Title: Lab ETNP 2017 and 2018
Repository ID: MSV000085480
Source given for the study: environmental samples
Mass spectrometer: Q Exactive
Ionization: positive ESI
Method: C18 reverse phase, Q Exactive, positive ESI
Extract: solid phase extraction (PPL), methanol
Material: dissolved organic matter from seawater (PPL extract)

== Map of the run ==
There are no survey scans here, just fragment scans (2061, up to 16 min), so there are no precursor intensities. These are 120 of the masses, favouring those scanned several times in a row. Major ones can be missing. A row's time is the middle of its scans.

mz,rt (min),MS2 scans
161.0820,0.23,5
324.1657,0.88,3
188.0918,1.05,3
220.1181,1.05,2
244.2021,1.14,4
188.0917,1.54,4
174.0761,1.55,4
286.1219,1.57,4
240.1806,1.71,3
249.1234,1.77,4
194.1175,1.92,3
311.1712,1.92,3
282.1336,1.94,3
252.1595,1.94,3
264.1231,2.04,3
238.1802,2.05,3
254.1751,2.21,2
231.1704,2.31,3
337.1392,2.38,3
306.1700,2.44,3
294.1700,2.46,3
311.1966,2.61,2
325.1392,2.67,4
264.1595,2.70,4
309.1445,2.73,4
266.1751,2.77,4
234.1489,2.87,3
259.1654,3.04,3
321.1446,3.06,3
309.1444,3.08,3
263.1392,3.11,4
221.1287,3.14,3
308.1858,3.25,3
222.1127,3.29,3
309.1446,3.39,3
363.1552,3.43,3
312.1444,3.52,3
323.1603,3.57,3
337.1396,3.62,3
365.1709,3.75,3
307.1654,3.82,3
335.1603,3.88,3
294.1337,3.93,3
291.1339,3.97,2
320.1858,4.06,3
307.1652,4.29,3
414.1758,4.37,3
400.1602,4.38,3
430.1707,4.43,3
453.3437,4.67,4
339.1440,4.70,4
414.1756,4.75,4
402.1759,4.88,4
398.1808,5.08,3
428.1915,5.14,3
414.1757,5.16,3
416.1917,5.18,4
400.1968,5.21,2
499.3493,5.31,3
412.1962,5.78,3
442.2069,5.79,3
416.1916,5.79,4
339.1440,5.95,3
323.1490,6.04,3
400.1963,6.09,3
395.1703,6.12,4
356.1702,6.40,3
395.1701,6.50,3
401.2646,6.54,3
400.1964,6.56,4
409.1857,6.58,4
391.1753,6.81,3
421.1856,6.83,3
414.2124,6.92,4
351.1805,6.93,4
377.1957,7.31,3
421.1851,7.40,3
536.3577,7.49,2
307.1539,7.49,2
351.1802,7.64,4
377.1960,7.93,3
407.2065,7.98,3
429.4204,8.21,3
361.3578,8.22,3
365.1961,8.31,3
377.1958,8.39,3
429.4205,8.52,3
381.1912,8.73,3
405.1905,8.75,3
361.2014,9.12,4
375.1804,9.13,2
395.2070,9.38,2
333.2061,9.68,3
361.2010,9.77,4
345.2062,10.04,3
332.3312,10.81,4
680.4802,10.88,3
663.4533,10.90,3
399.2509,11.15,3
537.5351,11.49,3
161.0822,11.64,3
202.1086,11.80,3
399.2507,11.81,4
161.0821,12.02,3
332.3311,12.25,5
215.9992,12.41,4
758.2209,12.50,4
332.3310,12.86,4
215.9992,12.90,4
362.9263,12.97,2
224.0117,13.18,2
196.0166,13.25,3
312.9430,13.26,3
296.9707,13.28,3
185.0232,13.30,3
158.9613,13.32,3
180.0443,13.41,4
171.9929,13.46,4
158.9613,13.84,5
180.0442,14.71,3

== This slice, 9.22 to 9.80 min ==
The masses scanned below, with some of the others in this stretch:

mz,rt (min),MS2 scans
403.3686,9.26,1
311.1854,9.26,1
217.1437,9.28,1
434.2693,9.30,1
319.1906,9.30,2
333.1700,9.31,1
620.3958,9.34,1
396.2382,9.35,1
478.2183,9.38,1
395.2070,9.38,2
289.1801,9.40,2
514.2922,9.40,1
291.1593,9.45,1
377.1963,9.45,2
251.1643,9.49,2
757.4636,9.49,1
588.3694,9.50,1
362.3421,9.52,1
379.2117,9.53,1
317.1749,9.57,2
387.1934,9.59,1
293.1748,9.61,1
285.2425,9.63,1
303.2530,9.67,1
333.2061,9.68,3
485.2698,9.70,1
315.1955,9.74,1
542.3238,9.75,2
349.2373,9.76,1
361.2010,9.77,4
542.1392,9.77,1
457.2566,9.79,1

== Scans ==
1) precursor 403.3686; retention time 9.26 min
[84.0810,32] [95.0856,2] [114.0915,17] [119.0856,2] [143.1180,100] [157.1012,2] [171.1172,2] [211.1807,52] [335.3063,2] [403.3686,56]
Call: Ion C26H47N2O+, likely [M+H]+ of C26H46N2O; structure open. Confidence 0.77.
Peak formulas, by exact mass: 403.3686 = precursor | 211.1807 = C12H23N2O+ | 143.1180 = C7H15N2O+ | 114.0915 = C6H12NO+ | 84.0810 = C5H10N+

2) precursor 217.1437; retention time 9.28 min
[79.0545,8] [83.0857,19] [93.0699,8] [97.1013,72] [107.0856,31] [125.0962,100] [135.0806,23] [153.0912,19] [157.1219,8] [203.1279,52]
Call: Likely Dimethyl azelate, COC(=O)CCCCCCCC(=O)OC (C11H20O4, [M+H]+). Confidence 0.71. Class: Fatty Acyls.
Candidates for C11H20O4 [M+H]+, with the chance of each: Dimethyl azelate, COC(=O)CCCCCCCC(=O)OC (0.71) | 10-Methoxy-10-oxodecanoic acid, COC(=O)CCCCCCCCC(=O)O (0.04) | something else (0.25)
Peak formulas, by exact mass: 203.1279 = C10H19O4+ | 157.1219 = C9H17O2+ | 153.0912 = C9H13O2+ | 135.0806 = C9H11O+ | 125.0962 = C8H13O+ | 107.0856 = C8H11+ | 97.1013 = C7H13+ | 93.0699 = C7H9+ | 83.0857 = C6H11+ | 79.0545 = C6H7+

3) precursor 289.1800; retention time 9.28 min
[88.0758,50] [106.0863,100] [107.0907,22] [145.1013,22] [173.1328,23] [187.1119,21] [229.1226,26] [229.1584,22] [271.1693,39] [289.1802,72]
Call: Composition C18H25O3+; not identified further. Confidence 0.98.
Peak formulas, by exact mass: 289.1802 = precursor | 271.1693 = C18H23O2+ | 229.1584 = C16H21O+ | 229.1226 = C15H17O2+ | 187.1119 = C13H15O+ | 173.1328 = C13H17+ | 145.1013 = C11H13+

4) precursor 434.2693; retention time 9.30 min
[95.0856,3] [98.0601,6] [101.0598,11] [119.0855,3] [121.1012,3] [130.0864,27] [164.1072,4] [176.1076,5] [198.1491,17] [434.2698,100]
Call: Ion formula probably C28H36NO3+. Confidence 0.57.
Peak formulas, by exact mass: 434.2698 = precursor | 198.1491 = C11H20NO2+ | 176.1076 = C11H14NO+ | 164.1072 = C10H14NO+ | 130.0864 = C6H12NO2+ | 121.1012 = C9H13+ | 119.0855 = C9H11+ | 101.0598 = C5H9O2+ | 98.0601 = C5H8NO+ | 95.0856 = C7H11+

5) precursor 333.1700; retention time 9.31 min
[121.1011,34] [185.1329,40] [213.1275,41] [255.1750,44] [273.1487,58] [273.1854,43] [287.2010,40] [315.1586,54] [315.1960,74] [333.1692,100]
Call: Ion formula probably C19H25O5+. Confidence 0.89.
Peak formulas, by exact mass: 333.1692 = precursor | 315.1586 = C19H23O4+ | 273.1487 = C17H21O3+ | 255.1750 = C18H23O+ | 213.1275 = C15H17O+ | 185.1329 = C14H17+ | 121.1011 = C9H13+

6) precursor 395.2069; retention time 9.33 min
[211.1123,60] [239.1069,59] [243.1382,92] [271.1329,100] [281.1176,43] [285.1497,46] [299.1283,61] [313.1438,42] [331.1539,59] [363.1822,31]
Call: Likely calcium adduct ion: CaC15H35N2O7+. Confidence 0.56.

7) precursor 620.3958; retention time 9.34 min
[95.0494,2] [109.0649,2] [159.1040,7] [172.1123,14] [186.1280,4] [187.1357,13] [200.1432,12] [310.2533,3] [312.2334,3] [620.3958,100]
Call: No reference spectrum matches. No confident formula. Small ions: 172.1123 C12H14N+, 109.0649 C7H9O+, 95.0494 C6H7O+.

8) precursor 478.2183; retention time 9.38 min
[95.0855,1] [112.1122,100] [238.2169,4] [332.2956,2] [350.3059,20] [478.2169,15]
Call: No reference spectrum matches. Tentative formulas, best first: C23H32N3O8+ 0.29. Small ions: 112.1122 C7H14N+.

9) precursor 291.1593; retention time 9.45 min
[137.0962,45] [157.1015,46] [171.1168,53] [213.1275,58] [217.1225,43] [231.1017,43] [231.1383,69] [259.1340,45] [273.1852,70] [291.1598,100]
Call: Composition C17H23O4+; not identified further. Confidence 1.00.
Peak formulas, by exact mass: 291.1598 = precursor | 259.1340 = C16H19O3+ | 231.1383 = C15H19O2+ | 231.1017 = C14H15O3+ | 217.1225 = C14H17O2+ | 213.1275 = C15H17O+ | 171.1168 = C13H15+ | 157.1015 = C12H13+ | 137.0962 = C9H13O+

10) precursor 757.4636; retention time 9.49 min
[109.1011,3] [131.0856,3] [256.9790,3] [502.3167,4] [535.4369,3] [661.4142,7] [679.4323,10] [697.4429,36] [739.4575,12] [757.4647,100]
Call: Ion C42H65N2O10+, likely [M+H]+ of C42H64N2O10; structure open. Confidence 0.71.
Candidates for C42H64N2O10 [M+H]+, with the chance of each: CNCCNCC1(O)C2OC(=O)C=C2C2C(CC3(O)C2(C)CCC2C3(O)CC3CC(C(C)C4CCCC4)CCC4C(O)CCC2(C=O)C34OC(C)=O)C1O (in silico) (0.05) | CNCCNCC1(O)C2OC(=O)C=C2C2C(CC3(OC(C)=O)C2(C)CCC2C3(O)CC3CC(C(C)C4CCCC4)CCC4C(O)CCC2(C=O)C34O)C1O (in silico) (0.03) | CNCCNCC1(O)C2OC(=O)C=C2C2C(CC3(O)C2(C)CCC2C3(O)CC3CC(C(C)C4CCCC4)CCC4C(OC(C)=O)CCC2(C=O)C34O)C1O (in silico) (0.03) | something else (0.89)
Peak formulas, by exact mass: 757.4647 = precursor | 697.4429 = C40H61N2O8+ | 679.4323 = C40H59N2O7+ | 535.4369 = C33H59O5+ | 502.3167 = C29H44NO6+ | 131.0856 = C10H11+ | 109.1011 = C8H13+

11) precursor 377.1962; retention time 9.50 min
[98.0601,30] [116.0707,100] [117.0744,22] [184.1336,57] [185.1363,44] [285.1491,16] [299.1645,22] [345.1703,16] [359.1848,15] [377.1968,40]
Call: Ion formula probably C21H29O6+.

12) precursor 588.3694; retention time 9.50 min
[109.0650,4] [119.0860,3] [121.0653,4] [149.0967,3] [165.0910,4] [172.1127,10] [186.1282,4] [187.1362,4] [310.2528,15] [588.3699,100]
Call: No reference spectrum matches. No confident formula. Small ions: 172.1127 C12H14N+, 121.0653 C8H9O+, 119.0860 C9H11+, 109.0650 C7H9O+.

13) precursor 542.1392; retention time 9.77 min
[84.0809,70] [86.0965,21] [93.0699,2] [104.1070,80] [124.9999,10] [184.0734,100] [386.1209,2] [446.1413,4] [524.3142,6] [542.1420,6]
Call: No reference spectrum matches. Tentative formulas, best first: C21H30NNaO12P+ 0.31. Small ions: 104.1070 C5H14NO+, 86.0965 C5H12N+, 84.0809 C5H10N+. Commonly read as 104.1070 (choline), 84.0809 (lysine or pipecolate immonium), though other structures fit.

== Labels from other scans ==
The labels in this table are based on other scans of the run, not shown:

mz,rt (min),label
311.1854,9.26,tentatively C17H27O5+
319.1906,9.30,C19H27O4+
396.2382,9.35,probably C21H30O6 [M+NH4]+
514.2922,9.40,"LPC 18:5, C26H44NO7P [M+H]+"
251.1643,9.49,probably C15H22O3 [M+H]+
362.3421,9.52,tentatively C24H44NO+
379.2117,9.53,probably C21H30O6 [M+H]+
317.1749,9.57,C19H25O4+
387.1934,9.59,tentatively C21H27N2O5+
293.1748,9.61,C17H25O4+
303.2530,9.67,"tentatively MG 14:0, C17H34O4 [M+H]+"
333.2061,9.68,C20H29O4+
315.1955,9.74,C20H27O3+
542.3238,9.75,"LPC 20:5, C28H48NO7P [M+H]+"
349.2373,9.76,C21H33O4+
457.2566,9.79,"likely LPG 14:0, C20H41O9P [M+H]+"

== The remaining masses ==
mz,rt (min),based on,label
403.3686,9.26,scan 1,probably C26H46N2O [M+H]+
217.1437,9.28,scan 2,"likely Dimethyl azelate, C11H20O4 [M+H]+"
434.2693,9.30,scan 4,tentatively C28H36NO3+
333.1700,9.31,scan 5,tentatively C19H25O5+
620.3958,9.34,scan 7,not assigned
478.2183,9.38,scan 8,not assigned
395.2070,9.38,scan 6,probably a calcium adduct ion
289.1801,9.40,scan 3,C18H25O3+
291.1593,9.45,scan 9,C17H23O4+
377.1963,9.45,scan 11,tentatively C21H29O6+
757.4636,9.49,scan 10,probably C42H64N2O10 [M+H]+
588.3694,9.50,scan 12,not assigned
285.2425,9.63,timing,probably [M+H-H2O]+ of the molecule that gives 303.2530 (tentatively MG 14:0)
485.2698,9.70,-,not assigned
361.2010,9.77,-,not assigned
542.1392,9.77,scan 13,not assigned

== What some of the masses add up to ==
- At 9.67 min, 2 masses probably come from one molecule, tentatively MG 14:0 (C17H34O4): 303.2530 [M+H]+ and 285.2425 [M+H-H2O]+.